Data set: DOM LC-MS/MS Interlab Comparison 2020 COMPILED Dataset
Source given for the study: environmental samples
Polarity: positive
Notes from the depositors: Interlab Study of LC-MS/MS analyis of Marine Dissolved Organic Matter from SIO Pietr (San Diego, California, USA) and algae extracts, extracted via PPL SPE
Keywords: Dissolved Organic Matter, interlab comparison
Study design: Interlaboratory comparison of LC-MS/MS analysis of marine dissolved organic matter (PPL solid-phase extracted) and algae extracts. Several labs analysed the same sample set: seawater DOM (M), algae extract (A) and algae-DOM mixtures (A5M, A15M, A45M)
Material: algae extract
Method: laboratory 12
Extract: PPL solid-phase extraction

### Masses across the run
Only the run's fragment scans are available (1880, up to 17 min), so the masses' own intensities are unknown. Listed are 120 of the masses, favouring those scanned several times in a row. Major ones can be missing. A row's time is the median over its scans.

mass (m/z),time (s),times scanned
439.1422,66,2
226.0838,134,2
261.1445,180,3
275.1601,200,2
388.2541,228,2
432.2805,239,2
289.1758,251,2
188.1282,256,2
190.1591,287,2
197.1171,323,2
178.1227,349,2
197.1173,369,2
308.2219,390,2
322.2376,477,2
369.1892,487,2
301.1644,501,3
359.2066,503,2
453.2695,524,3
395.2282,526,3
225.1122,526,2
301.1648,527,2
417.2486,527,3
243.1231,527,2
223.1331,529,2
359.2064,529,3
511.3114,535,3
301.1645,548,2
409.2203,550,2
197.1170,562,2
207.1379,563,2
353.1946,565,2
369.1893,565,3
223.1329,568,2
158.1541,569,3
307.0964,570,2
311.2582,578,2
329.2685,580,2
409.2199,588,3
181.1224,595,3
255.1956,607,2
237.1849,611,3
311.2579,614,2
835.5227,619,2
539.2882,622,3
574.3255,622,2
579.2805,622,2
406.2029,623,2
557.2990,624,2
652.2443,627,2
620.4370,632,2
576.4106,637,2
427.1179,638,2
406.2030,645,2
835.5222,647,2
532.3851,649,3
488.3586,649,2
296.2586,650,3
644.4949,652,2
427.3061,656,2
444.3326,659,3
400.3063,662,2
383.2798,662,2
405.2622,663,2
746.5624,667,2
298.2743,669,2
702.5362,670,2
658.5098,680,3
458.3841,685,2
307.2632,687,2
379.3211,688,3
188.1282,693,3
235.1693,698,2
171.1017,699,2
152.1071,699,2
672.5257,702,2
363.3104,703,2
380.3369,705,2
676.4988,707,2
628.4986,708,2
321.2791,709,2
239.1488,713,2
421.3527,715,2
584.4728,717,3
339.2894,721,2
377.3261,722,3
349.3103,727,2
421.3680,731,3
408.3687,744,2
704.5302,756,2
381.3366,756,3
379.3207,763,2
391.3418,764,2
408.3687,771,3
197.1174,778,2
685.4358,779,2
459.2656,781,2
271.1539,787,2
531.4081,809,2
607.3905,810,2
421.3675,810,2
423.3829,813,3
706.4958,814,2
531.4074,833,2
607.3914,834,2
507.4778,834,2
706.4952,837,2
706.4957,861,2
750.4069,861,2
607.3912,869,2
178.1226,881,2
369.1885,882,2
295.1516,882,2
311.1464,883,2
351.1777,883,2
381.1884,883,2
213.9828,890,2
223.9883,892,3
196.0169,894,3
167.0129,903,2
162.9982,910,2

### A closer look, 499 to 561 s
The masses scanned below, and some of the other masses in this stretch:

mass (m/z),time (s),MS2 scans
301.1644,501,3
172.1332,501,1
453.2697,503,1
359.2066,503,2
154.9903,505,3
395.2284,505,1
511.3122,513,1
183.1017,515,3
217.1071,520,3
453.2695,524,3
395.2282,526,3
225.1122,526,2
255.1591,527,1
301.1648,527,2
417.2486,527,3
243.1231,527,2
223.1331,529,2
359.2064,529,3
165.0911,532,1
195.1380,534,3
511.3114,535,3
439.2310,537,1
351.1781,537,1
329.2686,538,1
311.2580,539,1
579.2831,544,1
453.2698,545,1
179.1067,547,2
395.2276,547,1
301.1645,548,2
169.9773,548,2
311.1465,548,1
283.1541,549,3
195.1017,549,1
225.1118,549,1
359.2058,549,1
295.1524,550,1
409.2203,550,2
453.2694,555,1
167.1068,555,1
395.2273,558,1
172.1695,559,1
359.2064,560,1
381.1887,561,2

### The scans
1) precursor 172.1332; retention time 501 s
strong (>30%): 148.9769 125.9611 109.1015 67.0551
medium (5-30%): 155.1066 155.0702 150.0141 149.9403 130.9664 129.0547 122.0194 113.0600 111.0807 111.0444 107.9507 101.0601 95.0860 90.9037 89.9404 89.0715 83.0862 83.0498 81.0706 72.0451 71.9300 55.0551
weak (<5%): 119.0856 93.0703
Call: C9H18NO2+; most likely C9H14O2 as [M+NH4]+. No structure assigned. Some main peaks are unassigned, so the spectrum may be mixed.

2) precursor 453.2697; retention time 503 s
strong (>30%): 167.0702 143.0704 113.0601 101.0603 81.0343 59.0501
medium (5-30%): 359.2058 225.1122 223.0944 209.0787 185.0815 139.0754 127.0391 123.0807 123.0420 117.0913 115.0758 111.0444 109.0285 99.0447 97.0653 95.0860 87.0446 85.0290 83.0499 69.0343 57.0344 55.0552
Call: C21H41O10+; most likely C21H40O10 as [M+H]+. No structure assigned.
Peak formulas, by exact mass:
  m/z 55.0552 C4H7+
  m/z 57.0344 C3H5O+
  m/z 59.0501 C3H7O+
  m/z 69.0343 C4H5O+
  m/z 81.0343 C5H5O+
  m/z 83.0499 C5H7O+
  m/z 85.0290 C4H5O2+
  m/z 87.0446 C4H7O2+
  m/z 95.0860 C7H11+
  m/z 97.0653 C6H9O+
  m/z 99.0447 C5H7O2+
  m/z 101.0603 C5H9O2+
  m/z 109.0285 C6H5O2+
  m/z 111.0444 C6H7O2+
  m/z 113.0601 C6H9O2+
  m/z 115.0758 C6H11O2+
  m/z 117.0913 C6H13O2+
  m/z 127.0391 C6H7O3+
  m/z 139.0754 C8H11O2+
  m/z 143.0704 C7H11O3+
  m/z 167.0702 C9H11O3+
  m/z 185.0815 C9H13O4+
  m/z 225.1122 C12H17O4+
  m/z 359.2058 C18H31O7+

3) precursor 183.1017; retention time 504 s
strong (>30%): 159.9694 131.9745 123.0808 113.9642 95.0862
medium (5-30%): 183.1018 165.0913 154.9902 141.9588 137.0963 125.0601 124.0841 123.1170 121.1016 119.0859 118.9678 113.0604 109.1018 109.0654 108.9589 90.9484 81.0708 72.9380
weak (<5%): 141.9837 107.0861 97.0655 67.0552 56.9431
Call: C10H15O3+; most likely C10H14O3 as [M+H]+. No structure assigned. Some main peaks are unassigned, so the spectrum may be mixed.

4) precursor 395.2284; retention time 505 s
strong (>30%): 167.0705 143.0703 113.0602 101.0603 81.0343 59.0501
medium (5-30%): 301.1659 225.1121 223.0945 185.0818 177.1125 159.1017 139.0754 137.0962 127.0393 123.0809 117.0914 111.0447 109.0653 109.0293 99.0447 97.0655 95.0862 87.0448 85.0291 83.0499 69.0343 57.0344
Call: Best ion formula, uncertain: C18H35O9+.
Peak formulas, by exact mass:
  m/z 57.0344 C3H5O+
  m/z 59.0501 C3H7O+
  m/z 69.0343 C4H5O+
  m/z 81.0343 C5H5O+
  m/z 83.0499 C5H7O+
  m/z 85.0291 C4H5O2+
  m/z 87.0448 C4H7O2+
  m/z 95.0862 C7H11+
  m/z 97.0655 C6H9O+
  m/z 99.0447 C5H7O2+
  m/z 101.0603 C5H9O2+
  m/z 109.0293 C6H5O2+
  m/z 109.0653 C7H9O+
  m/z 111.0447 C6H7O2+
  m/z 113.0602 C6H9O2+
  m/z 117.0914 C6H13O2+
  m/z 127.0393 C6H7O3+
  m/z 139.0754 C8H11O2+
  m/z 143.0703 C7H11O3+
  m/z 159.1017 C8H15O3+
  m/z 167.0705 C9H11O3+
  m/z 177.1125 C8H17O4+
  m/z 185.0818 C9H13O4+
  m/z 301.1659 C15H25O6+

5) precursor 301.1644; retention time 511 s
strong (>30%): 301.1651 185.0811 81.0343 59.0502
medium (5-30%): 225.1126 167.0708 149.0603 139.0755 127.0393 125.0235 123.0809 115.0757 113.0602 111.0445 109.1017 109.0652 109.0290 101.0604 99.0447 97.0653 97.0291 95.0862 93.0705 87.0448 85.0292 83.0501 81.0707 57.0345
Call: C15H25O6+; most likely C15H24O6 as [M+H]+. No structure assigned.
Peak formulas, by exact mass:
  m/z 57.0345 C3H5O+
  m/z 59.0502 C3H7O+
  m/z 81.0343 C5H5O+
  m/z 81.0707 C6H9+
  m/z 83.0501 C5H7O+
  m/z 85.0292 C4H5O2+
  m/z 87.0448 C4H7O2+
  m/z 93.0705 C7H9+
  m/z 95.0862 C7H11+
  m/z 97.0291 C5H5O2+
  m/z 97.0653 C6H9O+
  m/z 99.0447 C5H7O2+
  m/z 101.0604 C5H9O2+
  m/z 109.0290 C6H5O2+
  m/z 109.0652 C7H9O+
  m/z 109.1017 C8H13+
  m/z 111.0445 C6H7O2+
  m/z 113.0602 C6H9O2+
  m/z 115.0757 C6H11O2+
  m/z 125.0235 C6H5O3+
  m/z 127.0393 C6H7O3+
  m/z 139.0755 C8H11O2+
  m/z 149.0603 C9H9O2+
  m/z 167.0708 C9H11O3+
  m/z 185.0811 C9H13O4+
  m/z 225.1126 C12H17O4+ (C3H8O2 lost)
  m/z 301.1651 C15H25O6+ (precursor)
Structure candidates for C15H24O6 [M+H]+, most likely first:
  CC1(C)OC2C3OC(C)(C)OC3C3OC(C)(C)OC3C2O1 (0.14)
  C=CCOCC1OC2OC(C)(C)OC2C2OC(C)(C)OC12 (0.04)
  other (0.82)

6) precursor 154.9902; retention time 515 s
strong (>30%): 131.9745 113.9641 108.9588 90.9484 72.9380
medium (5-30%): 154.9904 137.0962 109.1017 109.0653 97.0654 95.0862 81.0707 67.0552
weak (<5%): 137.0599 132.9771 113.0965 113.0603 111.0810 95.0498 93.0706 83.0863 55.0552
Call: Reads as iron adduct ion (FeC4H7N2O+).

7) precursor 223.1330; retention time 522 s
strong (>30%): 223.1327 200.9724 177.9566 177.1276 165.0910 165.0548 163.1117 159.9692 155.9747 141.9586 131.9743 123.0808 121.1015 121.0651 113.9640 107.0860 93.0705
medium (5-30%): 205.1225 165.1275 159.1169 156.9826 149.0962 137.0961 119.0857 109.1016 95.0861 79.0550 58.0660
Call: C13H19O3+; most likely C13H18O3 as [M+H]+. No structure assigned.
Peak formulas, by exact mass:
  m/z 79.0550 C6H7+
  m/z 93.0705 C7H9+
  m/z 95.0861 C7H11+
  m/z 107.0860 C8H11+
  m/z 109.1016 C8H13+
  m/z 119.0857 C9H11+
  m/z 121.0651 C8H9O+
  m/z 149.0962 C10H13O+ (C3H6O2 lost)
  m/z 159.1169 C12H15+ (CH2O2 + H2O lost)
  m/z 163.1117 C11H15O+ (C2H4O2 lost)
  m/z 165.0548 C9H9O3+ (C4H10 lost)
  m/z 165.0910 C10H13O2+ (C3H6O lost)
  m/z 165.1275 C11H17O+ (C2H2O2 lost)
  m/z 177.1276 C12H17O+ (CH2O2 lost)
  m/z 205.1225 C13H17O2+ (H2O lost)
  m/z 223.1327 C13H19O3+ (precursor)

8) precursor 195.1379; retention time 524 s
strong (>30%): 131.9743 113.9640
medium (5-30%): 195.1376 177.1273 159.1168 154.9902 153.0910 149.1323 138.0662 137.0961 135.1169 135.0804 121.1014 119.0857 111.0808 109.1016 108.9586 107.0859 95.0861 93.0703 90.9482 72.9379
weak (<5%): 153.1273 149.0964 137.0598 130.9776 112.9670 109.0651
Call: C12H19O2+; most likely C12H18O2 as [M+H]+. No structure assigned. Some main peaks are unassigned, so the spectrum may be mixed.

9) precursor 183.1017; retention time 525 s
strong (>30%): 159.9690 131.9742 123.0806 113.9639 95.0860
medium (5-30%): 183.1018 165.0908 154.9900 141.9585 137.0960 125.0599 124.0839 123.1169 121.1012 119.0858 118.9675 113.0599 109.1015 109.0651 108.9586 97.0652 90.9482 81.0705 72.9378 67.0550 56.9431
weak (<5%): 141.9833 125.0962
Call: C10H15O3+; most likely C10H14O3 as [M+H]+. No structure assigned. Some main peaks are unassigned, so the spectrum may be mixed.

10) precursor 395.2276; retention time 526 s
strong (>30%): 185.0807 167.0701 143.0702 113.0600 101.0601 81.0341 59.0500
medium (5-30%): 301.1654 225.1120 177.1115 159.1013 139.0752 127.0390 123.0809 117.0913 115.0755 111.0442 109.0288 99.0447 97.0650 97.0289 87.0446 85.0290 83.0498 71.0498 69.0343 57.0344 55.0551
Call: Best ion formula, uncertain: C18H35O9+.
Peak formulas, by exact mass:
  m/z 55.0551 C4H7+
  m/z 57.0344 C3H5O+
  m/z 59.0500 C3H7O+
  m/z 69.0343 C4H5O+
  m/z 71.0498 C4H7O+
  m/z 81.0341 C5H5O+
  m/z 83.0498 C5H7O+
  m/z 85.0290 C4H5O2+
  m/z 87.0446 C4H7O2+
  m/z 97.0289 C5H5O2+
  m/z 97.0650 C6H9O+
  m/z 99.0447 C5H7O2+
  m/z 101.0601 C5H9O2+
  m/z 109.0288 C6H5O2+
  m/z 111.0442 C6H7O2+
  m/z 113.0600 C6H9O2+
  m/z 115.0755 C6H11O2+
  m/z 117.0913 C6H13O2+
  m/z 127.0390 C6H7O3+
  m/z 139.0752 C8H11O2+
  m/z 143.0702 C7H11O3+
  m/z 159.1013 C8H15O3+
  m/z 167.0701 C9H11O3+
  m/z 185.0807 C9H13O4+
  m/z 301.1654 C15H25O6+

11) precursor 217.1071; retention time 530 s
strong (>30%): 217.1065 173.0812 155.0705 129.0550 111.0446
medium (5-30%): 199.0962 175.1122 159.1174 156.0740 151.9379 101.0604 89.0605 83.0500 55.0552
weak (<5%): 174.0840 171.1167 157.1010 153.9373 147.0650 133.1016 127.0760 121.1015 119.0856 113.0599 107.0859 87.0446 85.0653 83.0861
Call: Tentatively Lactone G (AA-DEG), O=C1CCCCC(=O)OCCOCCO1 or a related isomer (C10H16O5, [M+H]+).
Peak formulas, by exact mass:
  m/z 55.0552 C4H7+
  m/z 83.0500 C5H7O+
  m/z 89.0605 C4H9O2+
  m/z 101.0604 C5H9O2+
  m/z 111.0446 C6H7O2+
  m/z 127.0760 C7H11O2+ (C3H6O3 lost)
  m/z 129.0550 C6H9O3+ (C4H8O2 lost)
  m/z 155.0705 C8H11O3+ (C2H6O2 lost)
  m/z 173.0812 C8H13O4+ (C2H4O lost)
  m/z 199.0962 C10H15O4+ (H2O lost)
  m/z 217.1065 C10H17O5+ (precursor)
Structure candidates for C10H16O5 [M+H]+, most likely first:
  Lactone G (AA-DEG), O=C1CCCCC(=O)OCCOCCO1 (0.41)
  other (0.59)

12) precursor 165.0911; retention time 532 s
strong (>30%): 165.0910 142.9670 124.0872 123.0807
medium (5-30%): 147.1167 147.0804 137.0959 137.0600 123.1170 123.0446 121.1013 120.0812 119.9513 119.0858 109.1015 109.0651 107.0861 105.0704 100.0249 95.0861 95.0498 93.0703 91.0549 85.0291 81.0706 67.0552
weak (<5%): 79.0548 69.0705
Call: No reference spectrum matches. Formula: undetermined. Losses from the precursor: H2O to 147.0804, CH2O2 to 119.0858, C2H4O2 to 105.0704. Low-mass fragments fit 120.0812 C8H10N+, 119.0858 C9H11+, 109.1015 C8H13+, 107.0861 C8H11+, 105.0704 C8H9+, 95.0861 C7H11+, 95.0498 C6H7O+, 93.0703 C7H9+, 91.0549 C7H7+, 85.0291 C4H5O2+, 81.0706 C6H9+, 67.0552 C5H7+.

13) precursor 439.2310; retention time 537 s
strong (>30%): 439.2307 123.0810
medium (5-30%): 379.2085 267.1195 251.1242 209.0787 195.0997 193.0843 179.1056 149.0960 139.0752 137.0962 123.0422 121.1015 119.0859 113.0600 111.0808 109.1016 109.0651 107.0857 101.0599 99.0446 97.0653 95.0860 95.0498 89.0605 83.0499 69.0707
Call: C21H36NaO8+; most likely C21H36O8 as [M+Na]+. No structure assigned.
Peak formulas, by exact mass:
  m/z 69.0707 C5H9+
  m/z 83.0499 C5H7O+
  m/z 89.0605 C4H9O2+
  m/z 95.0498 C6H7O+
  m/z 95.0860 C7H11+
  m/z 97.0653 C6H9O+
  m/z 99.0446 C5H7O2+
  m/z 101.0599 C5H9O2+
  m/z 107.0857 C8H11+
  m/z 109.0651 C7H9O+
  m/z 109.1016 C8H13+
  m/z 111.0808 C7H11O+
  m/z 113.0600 C6H9O2+
  m/z 119.0859 C9H11+
  m/z 123.0422 C5H8NaO2+
  m/z 139.0752 C8H11O2+
  m/z 149.0960 C10H13O+
  m/z 179.1056 C9H16NaO2+
  m/z 193.0843 C9H14NaO3+
  m/z 195.0997 C9H16NaO3+
  m/z 209.0787 C9H14NaO4+
  m/z 379.2085 C19H32NaO6+ (C2H4O2 lost)
  m/z 439.2307 C21H36NaO8+ (precursor)

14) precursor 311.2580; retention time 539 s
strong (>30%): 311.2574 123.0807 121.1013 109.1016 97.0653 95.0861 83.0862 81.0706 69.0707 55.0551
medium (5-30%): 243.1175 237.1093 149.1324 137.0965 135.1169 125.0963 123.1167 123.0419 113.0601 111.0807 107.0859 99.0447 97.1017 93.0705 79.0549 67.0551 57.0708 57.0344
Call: Composition C19H35O3+; not identified further.
Peak formulas, by exact mass:
  m/z 55.0551 C4H7+
  m/z 57.0344 C3H5O+
  m/z 57.0708 C4H9+
  m/z 67.0551 C5H7+
  m/z 69.0707 C5H9+
  m/z 79.0549 C6H7+
  m/z 81.0706 C6H9+
  m/z 83.0862 C6H11+
  m/z 93.0705 C7H9+
  m/z 95.0861 C7H11+
  m/z 97.0653 C6H9O+
  m/z 97.1017 C7H13+
  m/z 99.0447 C5H7O2+
  m/z 107.0859 C8H11+
  m/z 109.1016 C8H13+
  m/z 111.0807 C7H11O+
  m/z 113.0601 C6H9O2+
  m/z 149.1324 C11H17+
  m/z 311.2574 C19H35O3+ (precursor)

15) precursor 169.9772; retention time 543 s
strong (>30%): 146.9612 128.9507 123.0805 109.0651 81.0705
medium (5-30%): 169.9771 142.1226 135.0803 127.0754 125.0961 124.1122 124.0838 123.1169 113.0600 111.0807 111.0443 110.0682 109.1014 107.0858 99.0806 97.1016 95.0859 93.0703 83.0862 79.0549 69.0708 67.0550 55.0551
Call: Reads as inorganic or metal-containing ion. A better scan would help confirm this.

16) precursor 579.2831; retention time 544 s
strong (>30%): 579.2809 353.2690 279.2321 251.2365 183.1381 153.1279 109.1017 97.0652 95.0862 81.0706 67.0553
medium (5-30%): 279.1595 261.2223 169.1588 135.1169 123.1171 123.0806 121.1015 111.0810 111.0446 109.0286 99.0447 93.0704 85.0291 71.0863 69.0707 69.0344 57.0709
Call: Best ion formula, uncertain: C25H48NaO11S+. Another ion of the same compound would help confirm this.
Peak formulas, by exact mass:
  m/z 57.0709 C4H9+
  m/z 67.0553 C5H7+
  m/z 69.0344 C4H5O+
  m/z 69.0707 C5H9+
  m/z 71.0863 C5H11+
  m/z 81.0706 C6H9+
  m/z 85.0291 C4H5O2+
  m/z 93.0704 C7H9+
  m/z 95.0862 C7H11+
  m/z 97.0652 C6H9O+
  m/z 99.0447 C5H7O2+
  m/z 109.0286 C6H5O2+
  m/z 109.1017 C8H13+
  m/z 111.0446 C6H7O2+
  m/z 111.0810 C7H11O+
  m/z 153.1279 C10H17O+
  m/z 169.1588 C11H21O+
  m/z 183.1381 C11H19O2+
  m/z 261.2223 C18H29O+
  m/z 579.2809 C25H48NaO11S+ (precursor)

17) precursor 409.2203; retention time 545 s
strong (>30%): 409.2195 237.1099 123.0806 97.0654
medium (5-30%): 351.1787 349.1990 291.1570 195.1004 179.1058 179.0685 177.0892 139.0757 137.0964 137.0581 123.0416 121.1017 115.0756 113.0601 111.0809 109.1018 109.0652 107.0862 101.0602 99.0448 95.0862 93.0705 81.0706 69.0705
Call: Best ion formula, uncertain: C20H34NaO7+.
Peak formulas, by exact mass:
  m/z 69.0705 C5H9+
  m/z 81.0706 C6H9+
  m/z 93.0705 C7H9+
  m/z 95.0862 C7H11+
  m/z 97.0654 C6H9O+
  m/z 99.0448 C5H7O2+
  m/z 101.0602 C5H9O2+
  m/z 107.0862 C8H11+
  m/z 109.0652 C7H9O+
  m/z 109.1018 C8H13+
  m/z 111.0809 C7H11O+
  m/z 113.0601 C6H9O2+
  m/z 115.0756 C6H11O2+
  m/z 123.0416 C5H8NaO2+
  m/z 137.0581 C6H10NaO2+
  m/z 139.0757 C8H11O2+
  m/z 177.0892 C9H14NaO2+
  m/z 179.0685 C8H12NaO3+
  m/z 179.1058 C9H16NaO2+
  m/z 195.1004 C9H16NaO3+
  m/z 237.1099 C11H18NaO4+
  m/z 291.1570 C15H24NaO4+
  m/z 349.1990 C18H30NaO5+ (C2H4O2 lost)
  m/z 351.1787 C17H28NaO6+ (C3H6O lost)
  m/z 409.2195 C20H34NaO7+ (precursor)

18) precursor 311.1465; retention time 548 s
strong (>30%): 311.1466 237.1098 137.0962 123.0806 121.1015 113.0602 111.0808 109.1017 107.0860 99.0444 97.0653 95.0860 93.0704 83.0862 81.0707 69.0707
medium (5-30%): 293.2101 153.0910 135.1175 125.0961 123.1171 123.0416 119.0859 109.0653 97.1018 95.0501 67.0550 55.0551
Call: Best ion formula, uncertain: C14H24NaO6+. The call may need more than this one scan.
Peak formulas, by exact mass:
  m/z 55.0551 C4H7+
  m/z 67.0550 C5H7+
  m/z 69.0707 C5H9+
  m/z 81.0707 C6H9+
  m/z 83.0862 C6H11+
  m/z 93.0704 C7H9+
  m/z 95.0501 C6H7O+
  m/z 95.0860 C7H11+
  m/z 97.0653 C6H9O+
  m/z 97.1018 C7H13+
  m/z 99.0444 C5H7O2+
  m/z 107.0860 C8H11+
  m/z 109.0653 C7H9O+
  m/z 109.1017 C8H13+
  m/z 111.0808 C7H11O+
  m/z 113.0602 C6H9O2+
  m/z 119.0859 C9H11+
  m/z 123.0416 C5H8NaO2+
  m/z 153.0910 C9H13O2+
  m/z 237.1098 C11H18NaO4+ (C3H6O2 lost)
  m/z 311.1466 C14H24NaO6+ (precursor)

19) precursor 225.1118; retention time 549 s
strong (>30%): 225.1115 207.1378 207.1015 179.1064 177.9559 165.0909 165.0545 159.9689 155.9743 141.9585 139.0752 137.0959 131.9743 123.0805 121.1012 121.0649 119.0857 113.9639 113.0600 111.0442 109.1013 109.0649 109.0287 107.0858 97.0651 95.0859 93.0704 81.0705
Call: Composition C12H17O4+; not identified further.
Peak formulas, by exact mass:
  m/z 81.0705 C6H9+
  m/z 93.0704 C7H9+
  m/z 95.0859 C7H11+
  m/z 97.0651 C6H9O+
  m/z 107.0858 C8H11+
  m/z 109.0287 C6H5O2+
  m/z 109.0649 C7H9O+
  m/z 109.1013 C8H13+
  m/z 111.0442 C6H7O2+
  m/z 113.0600 C6H9O2+
  m/z 119.0857 C9H11+
  m/z 121.0649 C8H9O+
  m/z 139.0752 C8H11O2+ (C4H6O2 lost)
  m/z 165.0545 C9H9O3+ (C3H8O lost)
  m/z 165.0909 C10H13O2+ (C2H4O2 lost)
  m/z 179.1064 C11H15O2+ (CH2O2 lost)
  m/z 207.1015 C12H15O3+ (H2O lost)
  m/z 225.1115 C12H17O4+ (precursor)

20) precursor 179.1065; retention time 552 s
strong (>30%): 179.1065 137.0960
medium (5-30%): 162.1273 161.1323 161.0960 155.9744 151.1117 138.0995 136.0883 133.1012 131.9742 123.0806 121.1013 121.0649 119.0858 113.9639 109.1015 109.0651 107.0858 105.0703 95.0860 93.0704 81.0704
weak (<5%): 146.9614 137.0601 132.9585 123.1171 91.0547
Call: C11H15O2+; most likely C11H14O2 as [M+H]+. No structure assigned. Likely class: Organooxygen compounds.
Peak formulas, by exact mass:
  m/z 81.0704 C6H9+ (C5H6O2 lost)
  m/z 91.0547 C7H7+ (C4H8O2 lost)
  m/z 93.0704 C7H9+ (C4H6O2 lost)
  m/z 95.0860 C7H11+ (C4H4O2 lost)
  m/z 105.0703 C8H9+ (C3H6O2 lost)
  m/z 107.0858 C8H11+ (C3H4O2 lost)
  m/z 109.0651 C7H9O+ (C4H6O lost)
  m/z 109.1015 C8H13+ (C3H2O2 lost)
  m/z 119.0858 C9H11+ (C2H4O2 lost)
  m/z 121.0649 C8H9O+ (C3H6O lost)
  m/z 137.0601 C8H9O2+ (C3H6 lost)
  m/z 151.1117 C10H15O+ (CO lost)
  m/z 161.0960 C11H13O+ (H2O lost)
  m/z 179.1065 C11H15O2+ (precursor)
Structure candidates for C11H14O2 [M+H]+, most likely first:
  3-acetyl-2,4,4-trimethylcyclohexa-2,5-dien-1-one, CC(=O)C1=C(C)C(=O)C=CC1(C)C (0.16)
  2,6-dimethyl-6-(2-oxopropyl)cyclohexa-2,4-dien-1-one, CC(=O)CC1(C)C=CC=C(C)C1=O (0.10)
  5-acetyl-4,6,6-trimethylcyclohexa-2,4-dien-1-one, CC(=O)C1=C(C)C=CC(=O)C1(C)C (0.07)
  other (0.67)

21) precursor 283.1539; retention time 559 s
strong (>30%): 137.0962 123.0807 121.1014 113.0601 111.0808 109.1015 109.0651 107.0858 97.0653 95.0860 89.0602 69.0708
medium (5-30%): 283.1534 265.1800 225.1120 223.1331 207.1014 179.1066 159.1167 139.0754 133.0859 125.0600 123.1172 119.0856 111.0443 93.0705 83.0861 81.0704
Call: Composition C15H23O5+; not identified further.
Peak formulas, by exact mass:
  m/z 69.0708 C5H9+
  m/z 81.0704 C6H9+
  m/z 83.0861 C6H11+
  m/z 89.0602 C4H9O2+
  m/z 93.0705 C7H9+
  m/z 95.0860 C7H11+
  m/z 97.0653 C6H9O+
  m/z 107.0858 C8H11+
  m/z 109.0651 C7H9O+
  m/z 109.1015 C8H13+
  m/z 111.0443 C6H7O2+
  m/z 111.0808 C7H11O+
  m/z 113.0601 C6H9O2+
  m/z 119.0856 C9H11+
  m/z 125.0600 C7H9O2+
  m/z 139.0754 C8H11O2+
  m/z 159.1167 C12H15+
  m/z 179.1066 C11H15O2+
  m/z 207.1014 C12H15O3+ (C3H8O2 lost)
  m/z 223.1331 C13H19O3+ (C2H4O2 lost)
  m/z 225.1120 C12H17O4+ (C3H6O lost)
  m/z 283.1534 C15H23O5+ (precursor)

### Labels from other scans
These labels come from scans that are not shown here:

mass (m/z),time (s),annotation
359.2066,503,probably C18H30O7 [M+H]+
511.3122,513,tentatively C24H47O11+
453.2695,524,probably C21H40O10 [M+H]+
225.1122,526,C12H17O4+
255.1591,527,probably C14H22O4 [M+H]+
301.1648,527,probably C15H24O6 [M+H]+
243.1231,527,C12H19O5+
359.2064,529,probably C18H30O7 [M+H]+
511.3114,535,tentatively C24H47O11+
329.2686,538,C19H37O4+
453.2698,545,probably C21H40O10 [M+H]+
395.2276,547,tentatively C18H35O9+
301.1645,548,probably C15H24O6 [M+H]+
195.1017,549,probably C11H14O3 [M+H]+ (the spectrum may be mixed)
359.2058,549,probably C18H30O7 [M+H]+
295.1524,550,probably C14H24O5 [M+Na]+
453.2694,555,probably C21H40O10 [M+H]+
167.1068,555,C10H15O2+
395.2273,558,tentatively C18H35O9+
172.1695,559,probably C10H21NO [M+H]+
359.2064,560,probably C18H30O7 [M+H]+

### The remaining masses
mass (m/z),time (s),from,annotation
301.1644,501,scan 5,probably C15H24O6 [M+H]+
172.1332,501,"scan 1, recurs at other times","probably C9H14O2 [M+NH4]+ (the spectrum may be mixed) (perhaps background, or a peak's tail)"
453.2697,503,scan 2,probably C21H40O10 [M+H]+
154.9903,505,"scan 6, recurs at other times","probably an iron adduct ion (perhaps background, or a peak's tail)"
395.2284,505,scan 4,tentatively C18H35O9+
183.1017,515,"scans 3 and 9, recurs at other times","probably C10H14O3 [M+H]+ (the spectrum may be mixed) (perhaps background, or a peak's tail)"
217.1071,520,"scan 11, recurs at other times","tentatively Lactone G (AA-DEG) or an isomer, C10H16O5 [M+H]+, usually a lab contaminant (perhaps background, or a peak's tail)"
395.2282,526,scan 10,tentatively C18H35O9+
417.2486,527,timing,probably [M+H-2H2O]+ of the molecule that gives 453.2695 (C21H40O10)
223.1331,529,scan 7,probably C13H18O3 [M+H]+
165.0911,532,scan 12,unknown
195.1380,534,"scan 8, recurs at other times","probably C12H18O2 [M+H]+ (the spectrum may be mixed) (perhaps background, or a peak's tail)"
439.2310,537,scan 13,probably C21H36O8 [M+Na]+
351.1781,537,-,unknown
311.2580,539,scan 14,C19H35O3+
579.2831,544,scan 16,tentatively C25H48NaO11S+
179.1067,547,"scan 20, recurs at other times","probably C11H14O2 [M+H]+ (perhaps background, or a peak's tail)"
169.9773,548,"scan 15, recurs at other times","probably an inorganic or metal-containing ion (perhaps background, or a peak's tail)"
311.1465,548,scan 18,tentatively C14H24NaO6+
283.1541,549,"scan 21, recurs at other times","C15H23O5+ (perhaps background, or a peak's tail)"
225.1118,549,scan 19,C12H17O4+
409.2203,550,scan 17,tentatively C20H34NaO7+
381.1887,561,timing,probably [M+Na]+ of the molecule that gives 359.2064 (C18H30O7)

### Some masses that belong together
- At 524 s, 2 masses probably come from one molecule, C21H40O10: 453.2695 [M+H]+ and 417.2486 [M+H-2H2O]+.
- At 560 s, 2 masses probably come from one molecule, C18H30O7: 359.2064 [M+H]+ and 381.1887 [M+Na]+.